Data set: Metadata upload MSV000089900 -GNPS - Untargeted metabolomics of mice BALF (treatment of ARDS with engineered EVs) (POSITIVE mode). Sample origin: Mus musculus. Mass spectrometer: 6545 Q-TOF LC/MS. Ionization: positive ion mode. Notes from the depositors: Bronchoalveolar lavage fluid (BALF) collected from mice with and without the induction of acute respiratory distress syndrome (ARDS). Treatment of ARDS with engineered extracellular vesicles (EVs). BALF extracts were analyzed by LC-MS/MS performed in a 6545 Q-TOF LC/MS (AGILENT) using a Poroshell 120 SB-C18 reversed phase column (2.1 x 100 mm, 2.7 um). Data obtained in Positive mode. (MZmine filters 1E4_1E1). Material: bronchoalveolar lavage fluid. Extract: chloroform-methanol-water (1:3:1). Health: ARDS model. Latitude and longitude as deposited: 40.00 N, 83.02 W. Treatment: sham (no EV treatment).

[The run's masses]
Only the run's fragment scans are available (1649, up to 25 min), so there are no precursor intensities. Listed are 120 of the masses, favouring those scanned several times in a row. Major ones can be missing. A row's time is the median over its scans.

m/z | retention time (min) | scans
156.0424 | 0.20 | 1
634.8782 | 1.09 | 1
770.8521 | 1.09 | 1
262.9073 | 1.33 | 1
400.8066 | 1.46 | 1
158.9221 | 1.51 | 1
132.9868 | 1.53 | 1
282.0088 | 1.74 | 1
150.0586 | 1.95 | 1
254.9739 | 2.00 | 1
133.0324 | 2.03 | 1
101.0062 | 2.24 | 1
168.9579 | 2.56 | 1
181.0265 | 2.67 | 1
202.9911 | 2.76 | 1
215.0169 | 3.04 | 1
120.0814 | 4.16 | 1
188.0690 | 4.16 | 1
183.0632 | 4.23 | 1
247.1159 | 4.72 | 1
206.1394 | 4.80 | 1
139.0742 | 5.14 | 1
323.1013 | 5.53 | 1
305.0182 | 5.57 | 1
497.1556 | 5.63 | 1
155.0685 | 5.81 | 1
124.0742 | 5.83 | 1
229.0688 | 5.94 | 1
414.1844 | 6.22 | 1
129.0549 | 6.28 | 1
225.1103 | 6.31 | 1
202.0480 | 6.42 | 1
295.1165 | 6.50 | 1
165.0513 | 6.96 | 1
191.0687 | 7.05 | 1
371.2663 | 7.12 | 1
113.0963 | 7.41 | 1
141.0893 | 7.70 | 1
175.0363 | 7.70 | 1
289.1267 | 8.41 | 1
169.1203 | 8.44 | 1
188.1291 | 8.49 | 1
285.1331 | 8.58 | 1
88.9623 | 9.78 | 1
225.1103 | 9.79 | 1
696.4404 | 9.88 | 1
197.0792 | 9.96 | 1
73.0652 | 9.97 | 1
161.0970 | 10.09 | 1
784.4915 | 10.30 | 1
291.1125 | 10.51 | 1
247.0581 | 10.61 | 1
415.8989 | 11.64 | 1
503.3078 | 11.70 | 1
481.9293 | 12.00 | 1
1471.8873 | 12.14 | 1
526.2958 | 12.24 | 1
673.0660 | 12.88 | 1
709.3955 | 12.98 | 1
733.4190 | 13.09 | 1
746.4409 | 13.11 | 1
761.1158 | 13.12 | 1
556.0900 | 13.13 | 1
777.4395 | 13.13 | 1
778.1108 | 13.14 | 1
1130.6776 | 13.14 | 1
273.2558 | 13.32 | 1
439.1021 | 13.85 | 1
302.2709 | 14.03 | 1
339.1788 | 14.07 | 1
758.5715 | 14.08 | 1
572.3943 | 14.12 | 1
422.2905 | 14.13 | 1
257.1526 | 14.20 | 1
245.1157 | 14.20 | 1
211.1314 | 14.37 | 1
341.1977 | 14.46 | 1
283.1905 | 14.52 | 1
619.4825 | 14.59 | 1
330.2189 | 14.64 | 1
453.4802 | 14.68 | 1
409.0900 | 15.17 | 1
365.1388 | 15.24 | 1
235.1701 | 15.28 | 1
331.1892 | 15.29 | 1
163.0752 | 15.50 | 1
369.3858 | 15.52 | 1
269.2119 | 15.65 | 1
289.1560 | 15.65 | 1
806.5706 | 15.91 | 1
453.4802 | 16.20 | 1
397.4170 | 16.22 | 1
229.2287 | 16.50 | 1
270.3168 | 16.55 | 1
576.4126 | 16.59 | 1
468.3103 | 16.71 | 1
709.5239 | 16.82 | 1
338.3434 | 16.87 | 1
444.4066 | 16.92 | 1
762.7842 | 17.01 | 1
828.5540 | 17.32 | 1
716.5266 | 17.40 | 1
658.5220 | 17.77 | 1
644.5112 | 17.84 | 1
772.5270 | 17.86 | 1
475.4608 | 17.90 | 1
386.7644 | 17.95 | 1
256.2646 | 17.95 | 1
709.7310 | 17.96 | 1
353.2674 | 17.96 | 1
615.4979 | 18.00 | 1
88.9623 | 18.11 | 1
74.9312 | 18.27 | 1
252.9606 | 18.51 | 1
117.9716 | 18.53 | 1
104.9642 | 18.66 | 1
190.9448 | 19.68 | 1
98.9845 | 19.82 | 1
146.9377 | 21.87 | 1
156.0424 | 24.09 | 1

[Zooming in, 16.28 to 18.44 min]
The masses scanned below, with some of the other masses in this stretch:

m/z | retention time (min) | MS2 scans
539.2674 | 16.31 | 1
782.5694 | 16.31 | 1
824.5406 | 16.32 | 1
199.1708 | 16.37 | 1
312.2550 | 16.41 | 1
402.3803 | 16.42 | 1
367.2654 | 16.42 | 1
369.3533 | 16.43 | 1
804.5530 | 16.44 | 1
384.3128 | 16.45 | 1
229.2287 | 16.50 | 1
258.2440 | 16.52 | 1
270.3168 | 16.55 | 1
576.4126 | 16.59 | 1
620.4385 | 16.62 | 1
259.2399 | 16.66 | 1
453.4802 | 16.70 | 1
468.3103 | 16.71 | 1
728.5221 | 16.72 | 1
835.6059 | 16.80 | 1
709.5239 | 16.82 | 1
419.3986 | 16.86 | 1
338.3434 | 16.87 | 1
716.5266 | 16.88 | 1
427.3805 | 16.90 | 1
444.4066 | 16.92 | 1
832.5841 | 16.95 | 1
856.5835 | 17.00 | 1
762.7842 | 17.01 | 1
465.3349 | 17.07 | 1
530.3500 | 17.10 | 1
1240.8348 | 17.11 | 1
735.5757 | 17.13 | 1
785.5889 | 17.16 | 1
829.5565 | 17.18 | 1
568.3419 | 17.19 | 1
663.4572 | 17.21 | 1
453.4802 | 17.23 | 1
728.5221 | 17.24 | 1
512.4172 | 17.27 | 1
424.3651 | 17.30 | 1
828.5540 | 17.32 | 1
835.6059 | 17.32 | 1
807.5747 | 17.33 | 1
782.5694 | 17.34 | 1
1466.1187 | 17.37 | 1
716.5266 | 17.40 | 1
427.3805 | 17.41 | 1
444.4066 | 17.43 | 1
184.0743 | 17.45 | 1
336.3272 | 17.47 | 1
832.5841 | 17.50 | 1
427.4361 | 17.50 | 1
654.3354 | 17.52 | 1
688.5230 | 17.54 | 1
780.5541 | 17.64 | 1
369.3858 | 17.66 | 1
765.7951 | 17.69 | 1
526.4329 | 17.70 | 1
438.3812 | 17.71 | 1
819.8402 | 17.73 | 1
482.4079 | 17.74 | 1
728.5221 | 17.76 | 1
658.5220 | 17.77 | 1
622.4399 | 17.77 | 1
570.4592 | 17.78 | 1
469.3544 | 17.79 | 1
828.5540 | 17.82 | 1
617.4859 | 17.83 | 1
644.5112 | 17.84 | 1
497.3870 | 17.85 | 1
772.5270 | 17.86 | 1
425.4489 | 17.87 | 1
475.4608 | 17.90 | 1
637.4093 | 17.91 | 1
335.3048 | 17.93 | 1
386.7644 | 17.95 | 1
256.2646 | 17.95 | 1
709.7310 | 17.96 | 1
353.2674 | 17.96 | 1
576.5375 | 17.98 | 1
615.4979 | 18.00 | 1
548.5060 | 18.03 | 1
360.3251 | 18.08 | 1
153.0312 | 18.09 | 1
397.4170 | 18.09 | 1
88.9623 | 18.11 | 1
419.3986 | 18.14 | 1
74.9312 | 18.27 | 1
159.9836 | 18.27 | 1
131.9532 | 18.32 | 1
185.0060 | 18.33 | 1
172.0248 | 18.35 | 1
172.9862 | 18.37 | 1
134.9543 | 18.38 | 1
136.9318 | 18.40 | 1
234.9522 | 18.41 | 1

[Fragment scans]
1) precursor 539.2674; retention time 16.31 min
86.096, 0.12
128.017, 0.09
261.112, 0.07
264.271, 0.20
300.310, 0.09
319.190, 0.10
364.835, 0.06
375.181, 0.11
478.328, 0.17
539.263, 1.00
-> No confident formula. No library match.

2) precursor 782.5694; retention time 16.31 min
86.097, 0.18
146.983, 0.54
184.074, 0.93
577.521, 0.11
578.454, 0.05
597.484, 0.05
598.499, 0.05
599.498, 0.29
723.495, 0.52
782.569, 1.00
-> Tentative composition C42H82NNaO8P+.
Peaks:
- 86.097: C5H12N+
- 146.983: C2H5NaO4P+
- 578.454: C31H65NO6P+
- 723.495: C39H73NaO8P+ loss of C3H9N
- 782.569: C42H82NNaO8P+ precursor

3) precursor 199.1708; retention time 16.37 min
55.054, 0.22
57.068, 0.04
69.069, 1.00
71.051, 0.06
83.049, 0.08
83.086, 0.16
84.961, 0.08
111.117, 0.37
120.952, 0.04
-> Ion formula C12H23O2+; adduct and structure open.
Ranked candidates:
- CC(C)C(=O)OCC(C)(C)C(O)C(C)C as [M+H-H2O]+: 16%
- (1-hydroxy-2,2,4-trimethylpentan-3-yl) 2-methylpropanoate, CC(C)C(=O)OC(C(C)C)C(C)(C)CO as [M+H-H2O]+: 7%
- [(Z)-oct-5-enyl] 2-methylpropanoate, CCC=CCCCCOC(=O)C(C)C as [M+H]+: 4%
- something else: 73%
Peaks:
- 55.054: C4H7+
- 69.069: C5H9+
- 83.049: C5H7O+
- 83.086: C6H11+
- 111.117: C8H15+ loss of C4H8O2

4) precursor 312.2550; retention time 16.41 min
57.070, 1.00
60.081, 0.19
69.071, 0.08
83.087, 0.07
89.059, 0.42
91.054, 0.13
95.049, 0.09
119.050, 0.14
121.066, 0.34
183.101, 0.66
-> Likely formula C18H30O3 ([M+NH4]+, ion C18H34NO3+). Likely class: Benzene and substituted derivatives.
Ranked candidates for C18H30O3 [M+NH4]+:
- NP-40, CC(C)(C)CC(C)(C)c1ccc(OCCOCCO)cc1: 52%
- something else: 48%
Peaks:
- 57.070: C4H9+
- 69.071: C5H9+
- 91.054: C7H7+
- 95.049: C6H7O+
- 119.050: C8H7O+
- 183.101: C10H15O3+

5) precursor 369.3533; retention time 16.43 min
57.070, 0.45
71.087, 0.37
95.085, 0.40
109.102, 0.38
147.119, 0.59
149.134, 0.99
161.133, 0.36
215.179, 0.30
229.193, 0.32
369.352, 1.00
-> Ion formula C27H45+; adduct and structure open.
Peaks:
- 57.070: C4H9+
- 71.087: C5H11+
- 95.085: C7H11+
- 109.102: C8H13+
- 149.134: C11H17+
- 161.133: C12H17+
- 215.179: C16H23+
- 369.352: C27H45+ precursor

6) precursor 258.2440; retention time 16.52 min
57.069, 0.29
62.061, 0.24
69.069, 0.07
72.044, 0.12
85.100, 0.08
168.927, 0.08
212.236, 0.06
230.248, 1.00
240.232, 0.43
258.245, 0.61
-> Likely formula C15H31NO2 ([M+H]+, ion C15H32NO2+). Likely class: Carboxylic acids and derivatives.
Ranked candidates for C15H31NO2 [M+H]+:
- CCCCCCCCCCCCN(C=O)CCO (in silico): 20%
- something else: 80%
Peaks:
- 62.061: C2H8NO+
- 72.044: C3H6NO+
- 230.248: C14H32NO+ loss of CO
- 240.232: C15H30NO+ loss of H2O
- 258.245: C15H32NO2+ precursor

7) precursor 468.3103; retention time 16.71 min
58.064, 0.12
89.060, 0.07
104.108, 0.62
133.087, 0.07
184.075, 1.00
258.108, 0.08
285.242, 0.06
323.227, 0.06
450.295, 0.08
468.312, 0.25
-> Fragments are those of a lysophosphatidylcholine. Mass fits LPC 14:0, C22H46NO7P, as [M+H]+. Branching and the place of the chain on the backbone are not determined.
Peaks:
- 58.064: C3H8N+
- 89.060: C4H9O2+
- 104.108: C5H14NO+
- 133.087: C6H13O3+
- 184.075: C5H15NO4P+
- 468.312: C22H47NO7P+ precursor

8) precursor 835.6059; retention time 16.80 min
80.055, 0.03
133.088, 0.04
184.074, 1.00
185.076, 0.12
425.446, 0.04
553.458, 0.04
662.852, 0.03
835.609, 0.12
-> Tentatively the lipid PC 40:6 (C48H84NO8P, [M+H]+). What was isolated is the M+1 isotope of that ion.

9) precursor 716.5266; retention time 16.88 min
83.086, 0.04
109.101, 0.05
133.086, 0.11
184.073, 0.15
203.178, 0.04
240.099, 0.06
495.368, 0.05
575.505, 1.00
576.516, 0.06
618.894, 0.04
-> Ion formula C39H75NO8P+; adduct and structure open. Likely class: Glycerophospholipids.
Peaks:
- 83.086: C6H11+
- 109.101: C8H13+
- 575.505: C37H67O4+

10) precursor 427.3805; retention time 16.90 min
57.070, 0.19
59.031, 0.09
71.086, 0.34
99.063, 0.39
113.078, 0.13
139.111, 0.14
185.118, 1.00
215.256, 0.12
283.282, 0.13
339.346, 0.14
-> Likely formula C26H50O4 ([M+H]+, ion C26H51O4+).
Peaks:
- 57.070: C4H9+
- 71.086: C5H11+
- 139.111: C9H15O+
- 185.118: C10H17O3+

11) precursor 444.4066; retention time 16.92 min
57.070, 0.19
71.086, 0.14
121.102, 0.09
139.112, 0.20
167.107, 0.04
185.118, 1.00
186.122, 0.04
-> Elutes with scan 10, and together they fit one molecule, C26H50O4, as [M+H]+ there and [M+NH4]+ here. The ion is then C26H54NO4+.
Ranked candidates for C26H50O4 [M+NH4]+:
- bis (2ethylhexyl) sebacate, CCCCC(CC)COC(=O)CCCCCCCCC(=O)OCC(CC)CCCC: 10%
- bis(2,2,4-trimethylpentyl) decanedioate, CC(C)CC(C)(C)COC(=O)CCCCCCCCC(=O)OCC(C)(C)CC(C)C: 3%
- something else: 87%
Peaks:
- 57.070: C4H9+
- 71.086: C5H11+
- 121.102: C9H13+
- 139.112: C9H15O+
- 167.107: C10H15O2+
- 185.118: C10H17O3+

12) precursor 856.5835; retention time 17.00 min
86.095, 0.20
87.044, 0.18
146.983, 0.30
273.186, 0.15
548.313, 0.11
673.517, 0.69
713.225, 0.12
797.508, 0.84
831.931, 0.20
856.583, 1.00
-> Mass differences fit C3H9N to 797.508. No confident formula. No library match.

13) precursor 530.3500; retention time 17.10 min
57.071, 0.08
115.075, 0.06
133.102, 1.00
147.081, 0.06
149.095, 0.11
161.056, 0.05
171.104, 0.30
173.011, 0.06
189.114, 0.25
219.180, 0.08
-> Ion formula C31H48NO6+; adduct and structure open.
Peaks:
- 57.071: C4H9+
- 115.075: C6H11O2+
- 133.102: C10H13+
- 147.081: C10H11O+
- 171.104: C12H13N+•
- 189.114: C9H17O4+

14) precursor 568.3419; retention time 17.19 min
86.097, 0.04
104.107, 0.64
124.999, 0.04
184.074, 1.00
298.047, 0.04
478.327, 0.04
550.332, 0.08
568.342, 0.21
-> Fragments are those of a lysophosphatidylcholine. Mass fits LPC 22:6, C30H50NO7P, as [M+H]+.
Peaks:
- 104.107: C5H14NO+
- 184.074: C5H15NO4P+
- 550.332: C30H49NO6P+ loss of H2O
- 568.342: C30H51NO7P+ precursor

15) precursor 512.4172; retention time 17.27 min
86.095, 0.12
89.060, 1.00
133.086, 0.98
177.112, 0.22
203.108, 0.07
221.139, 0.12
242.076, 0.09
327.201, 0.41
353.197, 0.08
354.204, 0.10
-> Likely formula C26H54O8 ([M+NH4]+, ion C26H58NO8+). Likely class: Organooxygen compounds.
Peaks:
- 89.060: C4H9O2+
- 133.086: C6H13O3+
- 177.112: C8H17O4+
- 203.108: C13H15O2+
- 221.139: C10H21O5+
- 327.201: C14H31O8+

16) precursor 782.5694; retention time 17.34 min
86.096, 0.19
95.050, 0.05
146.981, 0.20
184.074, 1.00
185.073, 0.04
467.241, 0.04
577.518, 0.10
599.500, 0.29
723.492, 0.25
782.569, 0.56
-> C42H82NO8P, [M+Na]+: PC 34:1 or an isomer (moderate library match). Only the total of carbons and double bonds is known.
Peaks:
- 86.096: C5H12N+
- 599.500: C37H68NaO4+
- 782.569: C42H82NNaO8P+ precursor

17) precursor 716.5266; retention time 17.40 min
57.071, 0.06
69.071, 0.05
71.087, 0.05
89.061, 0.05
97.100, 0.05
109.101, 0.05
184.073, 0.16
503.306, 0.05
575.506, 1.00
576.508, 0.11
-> Ion formula C39H75NO8P+; adduct and structure open. Likely class: Glycerophospholipids.
Peaks:
- 69.071: C5H9+
- 71.087: C5H11+
- 109.101: C8H13+
- 575.506: C37H67O4+

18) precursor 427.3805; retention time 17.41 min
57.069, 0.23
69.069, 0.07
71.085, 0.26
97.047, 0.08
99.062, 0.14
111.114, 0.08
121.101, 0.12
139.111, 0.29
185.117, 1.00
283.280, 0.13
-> Likely formula C26H50O4 ([M+H]+, ion C26H51O4+). A better scan would help confirm this.
Peaks:
- 57.069: C4H9+
- 71.085: C5H11+
- 121.101: C9H13+
- 139.111: C9H15O+
- 185.117: C10H17O3+

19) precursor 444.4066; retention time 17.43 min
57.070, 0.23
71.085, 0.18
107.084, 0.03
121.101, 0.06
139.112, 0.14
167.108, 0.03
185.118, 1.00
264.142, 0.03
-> Comes out with scan 18, and the two masses fit one molecule, C26H50O4, as [M+H]+ there and [M+NH4]+ here. Without that clue: Tentative formulas, best first: C26H54NO4+ 0.76. Under C26H54NO4+: fragment formulas: 185.118 C10H17O3+, 139.112 C9H15O+, 121.101 C9H13+, 71.085 C5H11+, 57.070 C4H9+. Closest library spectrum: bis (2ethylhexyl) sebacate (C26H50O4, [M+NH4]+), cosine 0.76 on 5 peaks; too weak to name it.

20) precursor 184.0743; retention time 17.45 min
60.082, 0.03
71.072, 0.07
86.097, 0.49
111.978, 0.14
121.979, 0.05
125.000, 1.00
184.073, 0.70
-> Ion formula C5H15NO4P+; adduct and structure open. Possibly formed in the source.
Peaks:
- 86.097: C5H12N+ loss of H3PO4
- 125.000: C2H6O4P+ loss of C3H9N
- 184.073: C5H15NO4P+ precursor

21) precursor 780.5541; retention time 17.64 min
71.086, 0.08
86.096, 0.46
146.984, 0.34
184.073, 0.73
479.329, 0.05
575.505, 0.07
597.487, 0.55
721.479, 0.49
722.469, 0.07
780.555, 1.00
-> Ion formula C42H80NNaO8P+; adduct and structure open. Likely class: Glycerophospholipids.
Peaks:
- 71.086: C5H11+
- 86.096: C5H12N+
- 146.984: C4H4O4P+
- 721.479: C39H71NaO8P+ loss of C3H9N
- 780.555: C42H80NNaO8P+ precursor

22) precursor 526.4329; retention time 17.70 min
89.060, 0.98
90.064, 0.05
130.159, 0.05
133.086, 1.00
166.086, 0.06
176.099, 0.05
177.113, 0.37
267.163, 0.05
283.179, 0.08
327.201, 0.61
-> Likely formula C27H56O8 ([M+NH4]+, ion C27H60NO8+). Likely class: Organooxygen compounds.
Ranked candidates for C27H56O8 [M+NH4]+:
- CCCCCCCCCCCCCOCCOCCOCCOCCOCCOCCOCCO: 19%
- CCCCCCCCCCCC(C)OCCOCCOCCOCCOCCOCCOCCO (in silico): 10%
- something else: 71%
Peaks:
- 327.201: C14H31O8+

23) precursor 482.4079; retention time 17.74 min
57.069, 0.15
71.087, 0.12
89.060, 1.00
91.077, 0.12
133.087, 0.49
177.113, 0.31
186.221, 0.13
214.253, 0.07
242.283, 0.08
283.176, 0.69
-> Likely formula C25H52O7 ([M+NH4]+, ion C25H56NO7+). Likely class: Organooxygen compounds.
Ranked candidates for C25H52O7 [M+NH4]+:
- CCCCCCCCCCCCCOCCOCCOCCOCCOCCOCCO: 50%
- something else: 50%
Peaks:
- 57.069: C4H9+
- 91.077: C4H11O2+
- 186.221: C12H28N+
- 214.253: C14H32N+
- 283.176: C12H27O7+

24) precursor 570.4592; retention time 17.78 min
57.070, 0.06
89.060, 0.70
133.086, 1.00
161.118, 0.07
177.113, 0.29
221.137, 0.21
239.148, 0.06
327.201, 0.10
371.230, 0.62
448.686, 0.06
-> Likely formula C29H60O9 ([M+NH4]+, ion C29H64NO9+). Likely class: Organooxygen compounds.
Ranked candidates for C29H60O9 [M+NH4]+:
- CCCCCCCCCCCC(C)OCCOCCOCCOCCOCCOCCOCCOCCO: 26%
- CCCCCCCCCCCCCOCCOCCOCCOCCOCCOCCOCCOCCO: 14%
- CCCCCCCCCCC(CC)OCCOCCOCCOCCOCCOCCOCCOCCO (in silico): 4%
- CCCCCCC(CCCCCC)OCCOCCOCCOCCOCCOCCOCCOCCO (in silico): 3%
- something else: 53%
Peaks:
- 57.070: C4H9+
- 89.060: C4H9O2+
- 133.086: C6H13O3+
- 161.118: C8H17O3+
- 177.113: C8H17O4+
- 371.230: C16H35O9+

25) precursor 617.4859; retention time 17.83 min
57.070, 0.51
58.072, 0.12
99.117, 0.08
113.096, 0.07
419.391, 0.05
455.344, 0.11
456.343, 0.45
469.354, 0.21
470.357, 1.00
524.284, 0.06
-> No confident formula. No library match.

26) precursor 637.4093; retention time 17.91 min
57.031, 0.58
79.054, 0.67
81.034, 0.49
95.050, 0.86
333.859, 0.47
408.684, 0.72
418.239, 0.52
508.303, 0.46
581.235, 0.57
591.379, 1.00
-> No confident formula. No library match.

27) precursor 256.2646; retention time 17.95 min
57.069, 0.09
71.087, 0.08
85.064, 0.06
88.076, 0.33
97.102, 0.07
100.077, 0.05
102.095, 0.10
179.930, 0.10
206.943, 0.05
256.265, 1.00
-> Likely formula C16H33NO ([M+H]+, ion C16H34NO+).
Ranked candidates for C16H33NO [M+H]+:
- 4-Dodecylmorpholine, CCCCCCCCCCCCN1CCOCC1: 8%
- Palmitamide, CCCCCCCCCCCCCCCC(N)=O: 5%
- something else: 87%
Peaks:
- 57.069: C4H9+
- 85.064: C5H9O+
- 88.076: C4H10NO+
- 97.102: C7H13+
- 100.077: C5H10NO+
- 256.265: C16H34NO+ precursor

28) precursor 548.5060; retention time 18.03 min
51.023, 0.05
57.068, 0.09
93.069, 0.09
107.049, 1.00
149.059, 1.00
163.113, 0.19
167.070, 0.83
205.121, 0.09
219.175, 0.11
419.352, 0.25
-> Ion formula C35H66NO3+; adduct and structure open. A better scan would help confirm this.

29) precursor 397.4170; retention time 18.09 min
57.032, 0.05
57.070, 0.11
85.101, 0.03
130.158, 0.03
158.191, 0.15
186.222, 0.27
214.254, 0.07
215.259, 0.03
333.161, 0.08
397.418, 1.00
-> Likely formula C25H52N2O ([M+H]+, ion C25H53N2O+). Likely class: Organic carbonic acids and derivatives.
Peaks:
- 57.070: C4H9+
- 85.101: C6H13+
- 158.191: C10H24N+
- 186.222: C12H28N+
- 214.254: C14H32N+
- 397.418: C25H53N2O+ precursor

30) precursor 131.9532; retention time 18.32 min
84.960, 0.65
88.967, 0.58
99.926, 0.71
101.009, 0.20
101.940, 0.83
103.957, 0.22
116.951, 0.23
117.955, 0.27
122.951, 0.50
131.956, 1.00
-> Likely inorganic or metal-containing ion.

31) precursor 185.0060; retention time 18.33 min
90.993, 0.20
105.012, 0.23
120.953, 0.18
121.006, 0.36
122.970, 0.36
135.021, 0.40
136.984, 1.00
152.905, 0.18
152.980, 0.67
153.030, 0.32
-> Likely inorganic or metal-containing ion.

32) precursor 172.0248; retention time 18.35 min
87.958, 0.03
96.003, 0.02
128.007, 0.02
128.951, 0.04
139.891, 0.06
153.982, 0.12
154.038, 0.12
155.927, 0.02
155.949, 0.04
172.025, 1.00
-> Likely inorganic or metal-containing ion.

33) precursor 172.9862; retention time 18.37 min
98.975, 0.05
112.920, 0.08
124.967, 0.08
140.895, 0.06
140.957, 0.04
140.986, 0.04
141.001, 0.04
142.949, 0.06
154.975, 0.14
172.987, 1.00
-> Likely inorganic or metal-containing ion.

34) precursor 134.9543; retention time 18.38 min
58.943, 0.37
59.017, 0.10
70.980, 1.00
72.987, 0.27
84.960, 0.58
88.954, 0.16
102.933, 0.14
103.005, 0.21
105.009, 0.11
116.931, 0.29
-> Likely inorganic or metal-containing ion.

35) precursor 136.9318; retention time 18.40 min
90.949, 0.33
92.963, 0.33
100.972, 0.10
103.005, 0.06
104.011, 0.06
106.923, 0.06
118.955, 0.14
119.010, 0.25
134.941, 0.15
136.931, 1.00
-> Likely inorganic or metal-containing ion.

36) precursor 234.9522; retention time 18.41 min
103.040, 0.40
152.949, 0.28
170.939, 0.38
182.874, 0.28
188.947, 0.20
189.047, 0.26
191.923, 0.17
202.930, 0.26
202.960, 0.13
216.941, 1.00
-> Likely inorganic or metal-containing ion.

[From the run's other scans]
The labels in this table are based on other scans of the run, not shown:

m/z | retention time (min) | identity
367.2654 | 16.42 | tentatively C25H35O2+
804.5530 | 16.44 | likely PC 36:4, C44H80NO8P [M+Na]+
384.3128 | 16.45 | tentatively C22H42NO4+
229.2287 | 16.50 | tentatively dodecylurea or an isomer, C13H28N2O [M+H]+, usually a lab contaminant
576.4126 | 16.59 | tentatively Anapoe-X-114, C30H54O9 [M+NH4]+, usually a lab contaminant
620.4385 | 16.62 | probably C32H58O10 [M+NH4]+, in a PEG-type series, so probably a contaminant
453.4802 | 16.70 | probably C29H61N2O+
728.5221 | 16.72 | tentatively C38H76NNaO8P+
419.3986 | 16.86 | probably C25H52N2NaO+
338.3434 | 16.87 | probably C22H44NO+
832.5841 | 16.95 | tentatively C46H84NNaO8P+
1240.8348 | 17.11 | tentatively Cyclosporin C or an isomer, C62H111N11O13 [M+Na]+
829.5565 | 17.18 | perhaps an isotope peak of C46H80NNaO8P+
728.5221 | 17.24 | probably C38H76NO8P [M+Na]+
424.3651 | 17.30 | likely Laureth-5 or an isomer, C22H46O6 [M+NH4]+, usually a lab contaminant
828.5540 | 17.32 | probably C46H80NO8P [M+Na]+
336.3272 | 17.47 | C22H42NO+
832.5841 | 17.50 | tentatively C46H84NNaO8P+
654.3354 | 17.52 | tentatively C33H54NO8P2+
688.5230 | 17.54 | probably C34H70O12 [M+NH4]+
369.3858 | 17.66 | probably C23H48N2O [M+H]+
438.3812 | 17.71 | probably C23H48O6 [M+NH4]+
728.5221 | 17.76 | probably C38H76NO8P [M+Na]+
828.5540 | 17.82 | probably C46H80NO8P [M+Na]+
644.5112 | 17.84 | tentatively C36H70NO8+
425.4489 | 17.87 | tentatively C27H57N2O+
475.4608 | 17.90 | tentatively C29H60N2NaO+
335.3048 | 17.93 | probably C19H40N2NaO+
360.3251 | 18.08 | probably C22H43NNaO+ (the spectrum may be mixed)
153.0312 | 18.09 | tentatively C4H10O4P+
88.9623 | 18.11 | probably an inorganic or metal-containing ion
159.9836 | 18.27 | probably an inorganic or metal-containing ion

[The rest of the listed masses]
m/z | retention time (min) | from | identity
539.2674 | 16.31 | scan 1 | unknown
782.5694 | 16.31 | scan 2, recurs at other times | tentatively C42H82NNaO8P+ (perhaps background, or a peak's tail)
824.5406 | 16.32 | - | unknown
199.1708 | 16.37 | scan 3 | C12H23O2+
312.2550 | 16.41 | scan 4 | probably C18H30O3 [M+NH4]+
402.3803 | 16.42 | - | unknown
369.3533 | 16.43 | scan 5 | C27H45+
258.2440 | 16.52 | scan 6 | probably C15H31NO2 [M+H]+
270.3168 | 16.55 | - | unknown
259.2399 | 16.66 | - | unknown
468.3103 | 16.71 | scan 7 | LPC 14:0, C22H46NO7P [M+H]+
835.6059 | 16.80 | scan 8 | perhaps an isotope peak of C48H85NO8P+
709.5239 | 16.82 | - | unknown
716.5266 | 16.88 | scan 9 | C39H75NO8P+
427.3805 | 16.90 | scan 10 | probably C26H50O4 [M+H]+
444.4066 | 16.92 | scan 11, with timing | probably [M+NH4]+ of the molecule that gives 427.3805 (C26H50O4)
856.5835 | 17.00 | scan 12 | unknown
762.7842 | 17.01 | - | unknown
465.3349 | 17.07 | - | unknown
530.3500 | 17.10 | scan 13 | C31H48NO6+
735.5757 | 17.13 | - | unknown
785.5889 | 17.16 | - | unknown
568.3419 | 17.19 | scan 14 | LPC 22:6, C30H50NO7P [M+H]+
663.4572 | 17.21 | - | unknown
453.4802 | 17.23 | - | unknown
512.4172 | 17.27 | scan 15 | probably C26H54O8 [M+NH4]+
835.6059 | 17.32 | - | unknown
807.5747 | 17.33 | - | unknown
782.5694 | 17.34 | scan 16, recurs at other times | tentatively PC 34:1 or an isomer, C42H82NO8P [M+Na]+ (perhaps background, or a peak's tail)
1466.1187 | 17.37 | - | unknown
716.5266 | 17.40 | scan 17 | C39H75NO8P+
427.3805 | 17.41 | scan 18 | probably C26H50O4 [M+H]+
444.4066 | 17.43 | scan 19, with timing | probably [M+NH4]+ of the molecule that gives 427.3805 (C26H50O4)
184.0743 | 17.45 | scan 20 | C5H15NO4P+
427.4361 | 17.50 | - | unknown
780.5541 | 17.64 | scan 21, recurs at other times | C42H80NNaO8P+ (perhaps background, or a peak's tail)
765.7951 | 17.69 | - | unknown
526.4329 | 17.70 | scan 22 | probably C27H56O8 [M+NH4]+
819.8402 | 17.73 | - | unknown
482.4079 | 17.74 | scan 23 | probably C25H52O7 [M+NH4]+
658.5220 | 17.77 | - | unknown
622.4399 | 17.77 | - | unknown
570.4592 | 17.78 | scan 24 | probably C29H60O9 [M+NH4]+
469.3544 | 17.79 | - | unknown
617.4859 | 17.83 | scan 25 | unknown
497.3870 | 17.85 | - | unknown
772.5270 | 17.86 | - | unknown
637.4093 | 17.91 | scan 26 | unknown
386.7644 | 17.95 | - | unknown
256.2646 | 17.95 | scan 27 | probably C16H33NO [M+H]+
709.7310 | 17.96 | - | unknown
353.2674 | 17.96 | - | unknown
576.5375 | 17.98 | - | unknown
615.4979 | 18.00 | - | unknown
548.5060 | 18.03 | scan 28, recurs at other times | probably C35H66NO3+ (perhaps background, or a peak's tail)
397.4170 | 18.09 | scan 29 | probably C25H52N2O [M+H]+
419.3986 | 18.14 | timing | probably [M+Na]+ of the molecule that gives 397.4170 (C25H52N2O)
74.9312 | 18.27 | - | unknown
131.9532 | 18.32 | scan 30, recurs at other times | probably an inorganic or metal-containing ion (perhaps background, or a peak's tail)
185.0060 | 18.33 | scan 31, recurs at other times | probably an inorganic or metal-containing ion (perhaps background, or a peak's tail)
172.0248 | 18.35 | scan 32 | probably an inorganic or metal-containing ion
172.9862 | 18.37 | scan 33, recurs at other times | probably an inorganic or metal-containing ion (perhaps background, or a peak's tail)
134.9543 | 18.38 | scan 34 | probably an inorganic or metal-containing ion
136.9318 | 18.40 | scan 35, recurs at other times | probably an inorganic or metal-containing ion (perhaps background, or a peak's tail)
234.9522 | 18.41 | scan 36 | probably an inorganic or metal-containing ion

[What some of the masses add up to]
- At 16.90 min, 2 masses probably come from one molecule, C26H50O4: 427.3805 [M+H]+ and 444.4066 [M+NH4]+.
- At 17.41 min, 2 masses probably come from one molecule, C26H50O4: 427.3805 [M+H]+ and 444.4066 [M+NH4]+.
- At 18.09 min, 2 masses probably come from one molecule, C25H52N2O: 397.4170 [M+H]+ and 419.3986 [M+Na]+.